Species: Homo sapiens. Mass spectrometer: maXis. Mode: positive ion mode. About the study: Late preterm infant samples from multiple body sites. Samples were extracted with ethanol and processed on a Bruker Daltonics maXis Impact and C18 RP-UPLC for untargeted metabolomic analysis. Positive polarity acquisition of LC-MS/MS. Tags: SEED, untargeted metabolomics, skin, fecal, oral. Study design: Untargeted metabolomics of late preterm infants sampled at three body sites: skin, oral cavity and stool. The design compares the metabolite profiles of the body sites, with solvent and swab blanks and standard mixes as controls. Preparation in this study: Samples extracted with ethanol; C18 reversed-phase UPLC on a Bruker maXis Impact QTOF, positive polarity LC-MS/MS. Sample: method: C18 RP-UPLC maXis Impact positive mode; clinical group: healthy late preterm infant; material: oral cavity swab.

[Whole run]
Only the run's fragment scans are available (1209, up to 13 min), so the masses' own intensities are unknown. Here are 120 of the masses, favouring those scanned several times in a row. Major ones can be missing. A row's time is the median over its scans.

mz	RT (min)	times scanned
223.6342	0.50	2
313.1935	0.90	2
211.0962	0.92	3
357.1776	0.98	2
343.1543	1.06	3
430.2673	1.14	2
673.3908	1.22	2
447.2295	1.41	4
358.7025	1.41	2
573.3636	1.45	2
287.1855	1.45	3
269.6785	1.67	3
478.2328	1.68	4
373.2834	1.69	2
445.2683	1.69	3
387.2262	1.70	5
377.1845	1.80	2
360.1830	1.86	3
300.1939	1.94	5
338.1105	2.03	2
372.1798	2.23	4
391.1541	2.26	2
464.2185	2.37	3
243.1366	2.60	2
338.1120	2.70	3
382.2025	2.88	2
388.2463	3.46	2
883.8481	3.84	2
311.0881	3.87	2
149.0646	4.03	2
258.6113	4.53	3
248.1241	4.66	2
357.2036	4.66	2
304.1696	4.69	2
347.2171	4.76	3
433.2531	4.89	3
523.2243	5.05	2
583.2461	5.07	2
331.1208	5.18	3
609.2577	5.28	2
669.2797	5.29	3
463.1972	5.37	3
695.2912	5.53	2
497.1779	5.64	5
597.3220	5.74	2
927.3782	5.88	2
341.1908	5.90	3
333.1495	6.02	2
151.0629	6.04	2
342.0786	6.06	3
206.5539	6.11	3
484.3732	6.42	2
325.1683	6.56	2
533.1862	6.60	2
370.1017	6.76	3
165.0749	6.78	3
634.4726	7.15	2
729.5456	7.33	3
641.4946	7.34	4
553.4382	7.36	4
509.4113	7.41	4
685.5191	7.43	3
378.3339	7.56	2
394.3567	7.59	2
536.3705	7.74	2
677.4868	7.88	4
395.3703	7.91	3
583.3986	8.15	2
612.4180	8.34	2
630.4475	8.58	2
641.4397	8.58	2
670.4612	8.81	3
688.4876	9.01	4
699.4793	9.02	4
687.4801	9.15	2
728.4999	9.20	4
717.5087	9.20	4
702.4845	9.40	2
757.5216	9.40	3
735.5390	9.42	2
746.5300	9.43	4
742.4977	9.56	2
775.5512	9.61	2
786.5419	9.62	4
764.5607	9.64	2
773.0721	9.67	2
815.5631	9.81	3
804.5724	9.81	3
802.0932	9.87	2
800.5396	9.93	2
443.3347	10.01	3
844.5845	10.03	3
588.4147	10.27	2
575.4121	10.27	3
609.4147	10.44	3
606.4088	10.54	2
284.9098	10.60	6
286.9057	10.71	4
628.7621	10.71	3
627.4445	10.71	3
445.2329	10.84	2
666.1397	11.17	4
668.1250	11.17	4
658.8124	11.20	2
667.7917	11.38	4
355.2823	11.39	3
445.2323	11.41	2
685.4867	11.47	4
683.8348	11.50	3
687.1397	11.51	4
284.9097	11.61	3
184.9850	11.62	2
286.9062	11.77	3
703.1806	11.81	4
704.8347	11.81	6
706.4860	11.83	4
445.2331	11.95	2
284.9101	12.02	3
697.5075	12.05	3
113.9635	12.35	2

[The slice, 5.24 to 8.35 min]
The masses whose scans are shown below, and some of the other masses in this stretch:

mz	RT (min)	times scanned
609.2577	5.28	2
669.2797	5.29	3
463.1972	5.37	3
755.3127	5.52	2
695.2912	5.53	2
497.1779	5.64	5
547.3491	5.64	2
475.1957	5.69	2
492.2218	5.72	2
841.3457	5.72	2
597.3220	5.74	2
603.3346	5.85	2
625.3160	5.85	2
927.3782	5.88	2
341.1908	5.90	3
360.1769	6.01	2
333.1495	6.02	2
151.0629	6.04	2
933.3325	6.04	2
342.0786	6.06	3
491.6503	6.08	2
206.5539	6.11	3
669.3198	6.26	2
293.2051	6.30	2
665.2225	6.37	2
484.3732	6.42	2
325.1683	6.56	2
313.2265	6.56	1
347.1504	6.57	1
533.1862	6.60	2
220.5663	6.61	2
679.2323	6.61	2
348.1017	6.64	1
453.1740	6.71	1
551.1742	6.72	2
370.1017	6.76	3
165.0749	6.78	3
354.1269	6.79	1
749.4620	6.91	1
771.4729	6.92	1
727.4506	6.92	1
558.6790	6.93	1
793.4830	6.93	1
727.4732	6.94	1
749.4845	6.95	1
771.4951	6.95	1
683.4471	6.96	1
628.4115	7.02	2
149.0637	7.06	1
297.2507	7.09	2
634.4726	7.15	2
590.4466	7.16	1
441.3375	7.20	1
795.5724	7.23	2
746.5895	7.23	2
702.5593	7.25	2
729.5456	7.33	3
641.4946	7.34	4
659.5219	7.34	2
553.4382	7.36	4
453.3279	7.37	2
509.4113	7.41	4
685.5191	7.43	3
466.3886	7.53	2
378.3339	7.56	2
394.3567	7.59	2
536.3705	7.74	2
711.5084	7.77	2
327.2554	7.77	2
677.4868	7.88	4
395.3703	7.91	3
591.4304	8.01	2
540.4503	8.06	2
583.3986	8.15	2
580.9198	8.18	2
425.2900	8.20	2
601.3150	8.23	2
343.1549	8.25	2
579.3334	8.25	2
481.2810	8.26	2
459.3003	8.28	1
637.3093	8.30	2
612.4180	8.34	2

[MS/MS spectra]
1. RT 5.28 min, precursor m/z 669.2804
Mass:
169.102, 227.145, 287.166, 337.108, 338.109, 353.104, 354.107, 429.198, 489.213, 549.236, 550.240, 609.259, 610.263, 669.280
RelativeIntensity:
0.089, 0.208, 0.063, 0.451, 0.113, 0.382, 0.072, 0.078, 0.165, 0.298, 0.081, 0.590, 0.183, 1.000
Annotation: Tentative composition C30H46NaO15+.
Assigned peaks: 169.102 C13H13+; 227.145 C16H19O+; 429.198 C17H33O12+; 489.213 C24H34NaO9+ loss of C6H12O6; 669.280 C30H46NaO15+ (precursor)

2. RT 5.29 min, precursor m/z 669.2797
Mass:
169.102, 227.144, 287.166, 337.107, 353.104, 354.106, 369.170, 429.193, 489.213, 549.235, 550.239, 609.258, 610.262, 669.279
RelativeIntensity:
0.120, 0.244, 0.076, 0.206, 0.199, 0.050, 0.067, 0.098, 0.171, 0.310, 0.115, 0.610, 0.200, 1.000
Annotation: Tentative composition C30H46NaO15+.
Assigned peaks: 169.102 C13H13+; 227.144 C16H19O+; 369.170 C20H26NaO5+; 429.193 C22H30NaO7+; 489.213 C24H34NaO9+ loss of C6H12O6; 669.279 C30H46NaO15+ (precursor)

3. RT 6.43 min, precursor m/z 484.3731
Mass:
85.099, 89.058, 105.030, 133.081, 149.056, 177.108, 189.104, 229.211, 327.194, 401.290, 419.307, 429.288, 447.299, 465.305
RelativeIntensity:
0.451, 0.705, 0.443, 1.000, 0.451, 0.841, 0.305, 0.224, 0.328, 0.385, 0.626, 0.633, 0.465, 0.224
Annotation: By mass alone: 89.058 C4H9O2+. Possible markers: 89.058 (polyethylene glycol unit).

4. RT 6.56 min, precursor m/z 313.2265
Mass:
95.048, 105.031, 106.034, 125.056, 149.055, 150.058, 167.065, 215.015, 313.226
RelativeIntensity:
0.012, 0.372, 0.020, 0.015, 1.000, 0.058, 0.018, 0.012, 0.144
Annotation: Tentative composition C18H31O4+. What was isolated is the M+2 isotope of that ion.

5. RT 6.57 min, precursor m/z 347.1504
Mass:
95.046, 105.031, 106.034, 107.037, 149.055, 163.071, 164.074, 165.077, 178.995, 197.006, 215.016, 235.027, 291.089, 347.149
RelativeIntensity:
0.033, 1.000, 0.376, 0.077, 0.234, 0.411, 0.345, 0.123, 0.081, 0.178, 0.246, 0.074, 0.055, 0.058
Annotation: Tentative composition C19H23O6+. The call may need more than this one scan. Some main peaks are unassigned, so the spectrum may be mixed.

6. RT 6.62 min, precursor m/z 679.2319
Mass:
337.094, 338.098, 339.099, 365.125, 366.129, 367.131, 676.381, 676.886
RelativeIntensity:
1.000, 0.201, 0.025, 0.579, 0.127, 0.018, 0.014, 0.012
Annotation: Tentative formulas, best first: C43H35O8+, score 0.11.

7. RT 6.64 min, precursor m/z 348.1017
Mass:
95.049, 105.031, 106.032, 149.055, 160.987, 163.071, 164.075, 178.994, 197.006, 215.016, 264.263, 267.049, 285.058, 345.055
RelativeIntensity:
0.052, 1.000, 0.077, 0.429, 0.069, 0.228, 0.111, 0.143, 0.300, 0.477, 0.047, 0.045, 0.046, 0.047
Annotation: Tentative formulas, best first: C16H18N3O4S+, score 0.70. Top candidate: [M+H]+ of C16H17N3O4S. If C16H18N3O4S+: peaks explained: 215.016 C12H7O2S+, 163.071 C5H11N2O4+, 149.055 C4H9N2O4+, 105.031 C2H5N2O3+, 95.049 C6H7O+.

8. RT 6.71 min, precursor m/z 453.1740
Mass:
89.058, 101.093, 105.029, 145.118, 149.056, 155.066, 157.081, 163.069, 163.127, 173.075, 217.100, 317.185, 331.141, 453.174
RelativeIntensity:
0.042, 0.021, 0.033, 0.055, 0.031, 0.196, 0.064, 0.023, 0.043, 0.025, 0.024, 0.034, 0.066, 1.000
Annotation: By mass alone: 89.058 C4H9O2+. Possible markers: 89.058 (polyethylene glycol unit).

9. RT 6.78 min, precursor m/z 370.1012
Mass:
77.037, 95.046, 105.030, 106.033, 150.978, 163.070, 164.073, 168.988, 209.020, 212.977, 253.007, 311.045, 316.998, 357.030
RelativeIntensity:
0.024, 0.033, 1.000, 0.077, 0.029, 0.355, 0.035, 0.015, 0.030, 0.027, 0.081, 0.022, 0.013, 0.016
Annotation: Ion C16H18F2N3O3S+; neutral C16H17F2N3O3S, RDBE 9; structure open.
Assigned peaks: 105.030 C2H5N2O3+; 253.007 C10H6FN2O3S+ loss of C6H12FN

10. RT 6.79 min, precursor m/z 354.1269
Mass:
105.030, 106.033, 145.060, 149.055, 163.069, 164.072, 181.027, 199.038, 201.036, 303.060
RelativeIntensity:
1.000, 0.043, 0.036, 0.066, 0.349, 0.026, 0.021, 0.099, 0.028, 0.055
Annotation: Tentative formulas, best first: C16H21FN3O3S+, score 0.21.

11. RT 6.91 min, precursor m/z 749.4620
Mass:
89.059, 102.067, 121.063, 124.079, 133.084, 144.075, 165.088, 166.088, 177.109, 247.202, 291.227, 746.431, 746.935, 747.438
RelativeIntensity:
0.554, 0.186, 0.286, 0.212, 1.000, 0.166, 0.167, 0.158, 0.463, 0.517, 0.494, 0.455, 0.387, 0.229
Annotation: By mass alone: 89.059 C4H9O2+. Possible markers: 89.059 (polyethylene glycol unit).

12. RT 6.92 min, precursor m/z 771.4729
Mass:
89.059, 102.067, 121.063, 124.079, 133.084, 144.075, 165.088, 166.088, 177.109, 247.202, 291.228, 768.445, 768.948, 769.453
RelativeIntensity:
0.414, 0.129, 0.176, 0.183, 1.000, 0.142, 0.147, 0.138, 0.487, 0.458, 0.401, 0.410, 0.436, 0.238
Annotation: By mass alone: 89.059 C4H9O2+. Possible markers: 89.059 (polyethylene glycol unit).

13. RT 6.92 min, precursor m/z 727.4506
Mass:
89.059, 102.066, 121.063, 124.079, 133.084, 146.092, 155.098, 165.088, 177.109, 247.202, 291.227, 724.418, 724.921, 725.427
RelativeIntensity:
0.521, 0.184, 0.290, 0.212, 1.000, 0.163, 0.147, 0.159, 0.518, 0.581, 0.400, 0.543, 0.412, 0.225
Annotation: By mass alone: 89.059 C4H9O2+. Possible markers: 89.059 (polyethylene glycol unit).

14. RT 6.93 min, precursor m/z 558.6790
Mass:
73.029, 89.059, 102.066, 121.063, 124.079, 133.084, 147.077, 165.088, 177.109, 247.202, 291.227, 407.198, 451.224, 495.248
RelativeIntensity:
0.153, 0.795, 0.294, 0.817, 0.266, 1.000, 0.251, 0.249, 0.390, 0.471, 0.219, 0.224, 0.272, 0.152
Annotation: By mass alone: 89.059 C4H9O2+, 73.029 C3H5O2+. Possible markers: 89.059 (polyethylene glycol unit).

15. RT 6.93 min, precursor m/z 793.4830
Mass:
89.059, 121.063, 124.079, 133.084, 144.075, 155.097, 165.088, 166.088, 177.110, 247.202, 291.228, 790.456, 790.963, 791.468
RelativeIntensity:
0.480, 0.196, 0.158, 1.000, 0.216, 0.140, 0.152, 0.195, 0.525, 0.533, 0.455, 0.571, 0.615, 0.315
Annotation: By mass alone: 144.075 C5H10N3O2+, 89.059 C4H9O2+. Possible markers: 89.059 (polyethylene glycol unit).

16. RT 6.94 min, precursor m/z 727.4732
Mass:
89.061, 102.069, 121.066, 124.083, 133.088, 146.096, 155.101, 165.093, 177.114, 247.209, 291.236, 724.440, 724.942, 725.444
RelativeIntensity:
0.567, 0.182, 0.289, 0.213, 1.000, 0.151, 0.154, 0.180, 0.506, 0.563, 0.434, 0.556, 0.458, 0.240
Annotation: By mass alone: 89.061 C4H9O2+. Possible markers: 89.061 (polyethylene glycol unit).

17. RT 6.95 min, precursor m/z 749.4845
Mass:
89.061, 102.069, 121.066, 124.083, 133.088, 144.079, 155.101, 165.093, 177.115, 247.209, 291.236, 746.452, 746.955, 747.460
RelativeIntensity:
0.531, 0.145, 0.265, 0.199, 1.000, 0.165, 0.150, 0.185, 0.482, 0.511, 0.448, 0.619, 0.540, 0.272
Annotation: By mass alone: 89.061 C4H9O2+. Possible markers: 89.061 (polyethylene glycol unit).

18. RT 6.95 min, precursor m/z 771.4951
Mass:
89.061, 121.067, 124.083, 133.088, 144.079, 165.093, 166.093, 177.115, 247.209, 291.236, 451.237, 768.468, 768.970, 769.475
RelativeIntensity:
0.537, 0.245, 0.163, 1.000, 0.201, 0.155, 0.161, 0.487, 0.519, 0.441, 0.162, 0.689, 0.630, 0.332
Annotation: By mass alone: 89.061 C4H9O2+. Possible markers: 89.061 (polyethylene glycol unit).

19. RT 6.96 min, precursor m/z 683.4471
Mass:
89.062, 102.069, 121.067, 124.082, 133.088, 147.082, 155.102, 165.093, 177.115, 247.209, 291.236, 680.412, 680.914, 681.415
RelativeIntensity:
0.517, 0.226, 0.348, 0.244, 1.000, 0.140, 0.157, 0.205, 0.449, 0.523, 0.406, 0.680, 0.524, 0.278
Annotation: By mass alone: 89.062 C4H9O2+. Possible markers: 89.062 (polyethylene glycol unit).

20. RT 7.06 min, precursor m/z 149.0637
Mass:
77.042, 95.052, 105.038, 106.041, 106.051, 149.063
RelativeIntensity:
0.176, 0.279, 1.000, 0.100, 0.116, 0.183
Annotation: Tentative formulas, best first: C6H13O2S+, score 0.19.

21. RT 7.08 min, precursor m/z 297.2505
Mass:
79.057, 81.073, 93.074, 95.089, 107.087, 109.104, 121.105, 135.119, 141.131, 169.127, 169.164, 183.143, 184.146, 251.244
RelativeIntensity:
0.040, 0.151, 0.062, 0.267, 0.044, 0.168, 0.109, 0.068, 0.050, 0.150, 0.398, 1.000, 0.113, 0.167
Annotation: Neutral losses: CH2O2 to 251.244.

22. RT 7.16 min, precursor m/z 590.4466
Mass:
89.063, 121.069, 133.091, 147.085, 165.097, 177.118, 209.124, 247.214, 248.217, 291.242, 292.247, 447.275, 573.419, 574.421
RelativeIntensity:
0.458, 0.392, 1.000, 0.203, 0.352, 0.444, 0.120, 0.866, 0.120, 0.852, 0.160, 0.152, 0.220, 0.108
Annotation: Tentative composition C35H60NO6+. The call may need more than this one scan.
Assigned peaks: 447.275 C26H39O6+ loss of C9H21N; 573.419 C35H57O6+ loss of NH3

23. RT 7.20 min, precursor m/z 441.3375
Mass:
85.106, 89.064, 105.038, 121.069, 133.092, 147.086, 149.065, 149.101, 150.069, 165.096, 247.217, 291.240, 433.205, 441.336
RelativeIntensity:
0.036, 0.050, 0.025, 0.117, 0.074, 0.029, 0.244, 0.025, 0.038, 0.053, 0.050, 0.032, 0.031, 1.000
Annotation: Tentative composition C24H45N2O5+. This scan alone may not settle the call.

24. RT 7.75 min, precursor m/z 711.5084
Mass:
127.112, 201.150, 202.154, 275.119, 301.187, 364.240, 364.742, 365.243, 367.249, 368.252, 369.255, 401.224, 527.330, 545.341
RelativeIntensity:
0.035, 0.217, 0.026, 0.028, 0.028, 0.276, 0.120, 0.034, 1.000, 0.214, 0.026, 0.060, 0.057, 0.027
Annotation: Ion formula C38H72NaO10+; adduct and structure open. Likely class: Glycerolipids.
Assigned peaks: 201.150 C11H21O3+

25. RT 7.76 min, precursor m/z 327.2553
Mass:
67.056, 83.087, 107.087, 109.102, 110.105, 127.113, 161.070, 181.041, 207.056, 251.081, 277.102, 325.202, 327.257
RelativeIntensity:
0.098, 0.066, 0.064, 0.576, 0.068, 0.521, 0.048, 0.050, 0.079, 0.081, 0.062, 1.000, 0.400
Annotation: Ion formula C19H35O4+; adduct and structure open. This scan alone may not settle the call.
Assigned peaks: 67.056 C5H7+; 83.087 C6H11+; 107.087 C8H11+; 109.102 C8H13+; 127.113 C8H15O+; 327.257 C19H35O4+ (precursor)

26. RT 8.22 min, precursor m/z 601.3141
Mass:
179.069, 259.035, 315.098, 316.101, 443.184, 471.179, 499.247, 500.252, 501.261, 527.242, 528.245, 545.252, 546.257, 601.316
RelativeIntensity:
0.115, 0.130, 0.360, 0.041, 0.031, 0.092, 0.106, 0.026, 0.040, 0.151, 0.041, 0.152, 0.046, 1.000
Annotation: Likely formula C28H51O10P ([M+Na]+, ion C28H51NaO10P+). This scan alone may not settle the call.
Assigned peaks: 443.184 C19H33NaO8P+ loss of C9H18O2; 471.179 C20H33NaO9P+ loss of C8H18O; 527.242 C24H41NaO9P+ loss of C4H10O; 545.252 C24H43NaO10P+ loss of C4H8; 601.316 C28H51NaO10P+ (precursor)

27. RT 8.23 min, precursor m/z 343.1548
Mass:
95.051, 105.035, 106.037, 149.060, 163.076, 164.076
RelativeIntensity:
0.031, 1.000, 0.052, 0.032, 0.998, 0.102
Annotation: [M+H]+ of C20H22O5; best candidate, uncertain: Di(propylene glycol) dibenzoate, CC(COCC(C)OC(=O)c1ccccc1)OC(=O)c1ccccc1. Likely class: Benzene and substituted derivatives.
Ranked candidates for C20H22O5 [M+H]+: Di(propylene glycol) dibenzoate, CC(COCC(C)OC(=O)c1ccccc1)OC(=O)c1ccccc1, p=61%; 2-(2-benzoyloxypropoxy)propyl benzoate, CC(COC(=O)c1ccccc1)OCC(C)OC(=O)c1ccccc1, p=11%; 3-(3-benzoyloxypropoxy)propyl benzoate, O=C(OCCCOCCCOC(=O)c1ccccc1)c1ccccc1, p=10%; 2-(1-benzoyloxypropan-2-yloxy)propyl benzoate, CC(COC(=O)c1ccccc1)OC(C)COC(=O)c1ccccc1, p=9%; not listed, p=9%
Assigned peaks: 105.035 C7H5O+; 163.076 C10H11O2+ loss of C10H12O3

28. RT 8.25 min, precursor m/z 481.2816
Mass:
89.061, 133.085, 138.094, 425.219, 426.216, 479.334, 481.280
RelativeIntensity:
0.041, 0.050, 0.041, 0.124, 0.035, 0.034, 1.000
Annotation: Tentative composition C32H37N2O2+. This scan alone may not settle the call.
Ranked candidates for C32H36N2O2 [M+H]+: 4-[4-(4-butoxyanilino)phenyl]-N-(4-butoxyphenyl)aniline, CCCCOc1ccc(Nc2ccc(-c3ccc(Nc4ccc(OCCCC)cc4)cc3)cc2)cc1, p=6%; CCCCn1c2cc3c(=O)c4c(C)cc(C)cc4n(CCCC)c3cc2c(=O)c2c(C)cc(C)cc21, p=5%; 2,5,9-tributyl-12H-quinolino[2,3-b]acridine-7,14-dione, CCCCc1ccc2[nH]c3cc4c(=O)c5cc(CCCC)ccc5n(CCCC)c4cc3c(=O)c2c1, p=3%; not listed, p=86%
Assigned peaks: 425.219 C28H29N2O2+ loss of C4H8

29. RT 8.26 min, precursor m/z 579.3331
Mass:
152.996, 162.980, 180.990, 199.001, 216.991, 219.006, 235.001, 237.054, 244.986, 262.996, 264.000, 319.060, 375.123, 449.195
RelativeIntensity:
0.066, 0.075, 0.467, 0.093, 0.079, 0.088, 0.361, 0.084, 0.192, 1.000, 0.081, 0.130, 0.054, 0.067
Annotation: Appears at about the same time as scan 26, and the two masses fit one molecule, C28H51O10P, as [M+Na]+ there and [M+H]+ here. So this ion is probably C28H52O10P+.
Ranked candidates for C28H51O10P [M+H]+: CCCCOC(=O)CC(C(=O)OCCCC)P(=O)(OCCCC)C(CC(=O)OCCCC)C(=O)OCCCC (in silico), p=13%; not listed, p=87%
Assigned peaks: 152.996 C3H6O5P+; 162.980 C4H4O5P+; 180.990 C4H6O6P+; 216.991 C7H6O6P+; 244.986 C8H6O7P+; 449.195 C20H34O9P+ loss of C8H18O

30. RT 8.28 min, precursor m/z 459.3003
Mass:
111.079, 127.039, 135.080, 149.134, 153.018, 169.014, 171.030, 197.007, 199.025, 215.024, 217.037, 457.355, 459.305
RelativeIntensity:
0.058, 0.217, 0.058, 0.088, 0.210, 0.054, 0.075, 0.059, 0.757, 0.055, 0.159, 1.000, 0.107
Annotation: Likely formula C24H42O8 ([M+H]+, ion C24H43O8+). Likely class: Carboxylic acids and derivatives. This scan alone may not settle the call.
Ranked candidates for C24H42O8 [M+H]+: tetrabutyl butane-1,2,3,4-tetracarboxylate, CCCCOC(=O)CC(C(=O)OCCCC)C(CC(=O)OCCCC)C(=O)OCCCC, p=27%; tetrakis(2-methylpropyl) butane-1,2,3,4-tetracarboxylate, CC(C)COC(=O)CC(C(=O)OCC(C)C)C(CC(=O)OCC(C)C)C(=O)OCC(C)C, p=9%; tetrabutan-2-yl butane-1,2,3,4-tetracarboxylate, CCC(C)OC(=O)CC(C(=O)OC(C)CC)C(CC(=O)OC(C)CC)C(=O)OC(C)CC, p=3%; not listed, p=61%
Assigned peaks: 127.039 C6H7O3+; 135.080 C9H11O+; 149.134 C11H17+; 153.018 C7H5O4+; 169.014 C7H5O5+; 171.030 C7H7O5+; 197.007 C8H5O6+; 199.025 C8H7O6+; 217.037 C8H9O7+

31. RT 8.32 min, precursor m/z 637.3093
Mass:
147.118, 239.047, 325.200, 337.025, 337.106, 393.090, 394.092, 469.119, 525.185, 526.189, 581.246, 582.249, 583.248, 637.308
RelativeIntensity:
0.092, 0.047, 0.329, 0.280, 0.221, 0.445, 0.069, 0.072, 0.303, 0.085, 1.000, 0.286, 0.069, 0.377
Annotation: Neutral losses: C4H8 to 581.246. Tentative formulas, best first: C29H49O15+, score 0.25.

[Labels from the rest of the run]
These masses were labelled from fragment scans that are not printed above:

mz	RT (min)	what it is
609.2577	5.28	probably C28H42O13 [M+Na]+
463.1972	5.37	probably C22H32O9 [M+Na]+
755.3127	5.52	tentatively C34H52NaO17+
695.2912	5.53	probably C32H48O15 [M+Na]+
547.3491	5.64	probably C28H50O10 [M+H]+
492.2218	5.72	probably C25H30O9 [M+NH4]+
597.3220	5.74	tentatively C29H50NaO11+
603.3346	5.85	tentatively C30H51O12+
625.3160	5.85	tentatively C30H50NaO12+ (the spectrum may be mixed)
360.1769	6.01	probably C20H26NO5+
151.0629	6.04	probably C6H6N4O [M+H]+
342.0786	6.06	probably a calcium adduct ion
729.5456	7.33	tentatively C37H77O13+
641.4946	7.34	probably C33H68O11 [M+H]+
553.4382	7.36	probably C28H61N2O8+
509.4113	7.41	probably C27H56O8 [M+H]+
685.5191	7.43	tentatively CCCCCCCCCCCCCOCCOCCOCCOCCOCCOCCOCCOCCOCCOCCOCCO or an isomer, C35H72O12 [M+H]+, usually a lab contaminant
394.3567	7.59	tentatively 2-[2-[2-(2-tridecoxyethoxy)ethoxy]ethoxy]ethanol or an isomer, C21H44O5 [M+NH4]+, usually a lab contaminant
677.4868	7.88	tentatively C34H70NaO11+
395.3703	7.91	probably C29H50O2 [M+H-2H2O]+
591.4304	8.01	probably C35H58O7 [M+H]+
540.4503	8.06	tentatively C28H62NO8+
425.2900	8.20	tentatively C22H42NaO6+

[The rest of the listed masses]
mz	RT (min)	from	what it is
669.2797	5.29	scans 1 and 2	tentatively C30H46NaO15+
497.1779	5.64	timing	probably [M+Na]+ of the molecule that gives 492.2218 (C25H30O9)
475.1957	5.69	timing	probably [M+H]+ of the molecule that gives 492.2218 (C25H30O9)
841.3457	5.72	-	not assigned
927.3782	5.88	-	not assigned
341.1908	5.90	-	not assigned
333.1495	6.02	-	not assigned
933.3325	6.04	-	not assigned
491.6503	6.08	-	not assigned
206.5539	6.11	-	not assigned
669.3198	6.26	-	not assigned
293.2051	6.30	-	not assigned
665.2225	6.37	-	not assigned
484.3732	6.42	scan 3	not assigned
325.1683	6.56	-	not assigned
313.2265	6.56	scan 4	perhaps an isotope peak of C18H31O4+
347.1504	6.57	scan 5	tentatively C19H23O6+ (the spectrum may be mixed)
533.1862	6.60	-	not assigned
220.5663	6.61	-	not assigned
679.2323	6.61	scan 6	not assigned
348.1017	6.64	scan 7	not assigned
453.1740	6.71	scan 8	not assigned
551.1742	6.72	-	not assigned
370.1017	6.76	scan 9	C16H18F2N3O3S+
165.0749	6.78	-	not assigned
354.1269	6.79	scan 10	not assigned
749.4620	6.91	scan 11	not assigned
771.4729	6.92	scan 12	not assigned
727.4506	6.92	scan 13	not assigned
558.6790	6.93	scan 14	not assigned
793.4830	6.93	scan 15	not assigned
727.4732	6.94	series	probably an ethoxylated polymer, one of a series 44.026 Da apart in neutral mass
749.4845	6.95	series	probably an ethoxylated polymer, one of a series 44.026 Da apart in neutral mass
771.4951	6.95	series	probably an ethoxylated polymer, one of a series 44.026 Da apart in neutral mass
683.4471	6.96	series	probably an ethoxylated polymer, one of a series 44.026 Da apart in neutral mass
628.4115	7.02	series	probably an ethoxylated polymer, one of a series 44.026 Da apart in neutral mass
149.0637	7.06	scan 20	not assigned
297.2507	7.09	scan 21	not assigned
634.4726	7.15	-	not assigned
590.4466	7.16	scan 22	tentatively C35H60NO6+
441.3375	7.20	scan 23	tentatively C24H45N2O5+
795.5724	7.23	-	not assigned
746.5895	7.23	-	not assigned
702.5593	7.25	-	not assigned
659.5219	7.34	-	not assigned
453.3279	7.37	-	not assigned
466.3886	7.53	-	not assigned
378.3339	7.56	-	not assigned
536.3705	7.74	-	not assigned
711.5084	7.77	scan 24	C38H72NaO10+
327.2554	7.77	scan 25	probably C19H35O4+
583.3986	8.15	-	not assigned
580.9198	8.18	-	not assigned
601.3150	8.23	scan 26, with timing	probably [M+Na]+ of the molecule that gives 579.3334 (C28H51O10P)
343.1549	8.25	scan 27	tentatively Di(propylene glycol) dibenzoate, C20H22O5 [M+H]+, usually a lab contaminant
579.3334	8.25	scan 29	probably C28H51O10P [M+H]+
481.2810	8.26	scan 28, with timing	tentatively C32H37N2O2+, though it may just be [M+Na]+ of the molecule that gives 459.3003 (C24H42O8)
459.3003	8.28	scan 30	probably C24H42O8 [M+H]+
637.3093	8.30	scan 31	not assigned
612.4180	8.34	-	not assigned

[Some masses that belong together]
- At 5.72 min, 3 masses probably come from one molecule, C25H30O9: 492.2218 [M+NH4]+, 475.1957 [M+H]+ and 497.1779 [M+Na]+.
- At 8.25 min, 2 masses probably come from one molecule, C28H51O10P: 579.3334 [M+H]+ and 601.3150 [M+Na]+.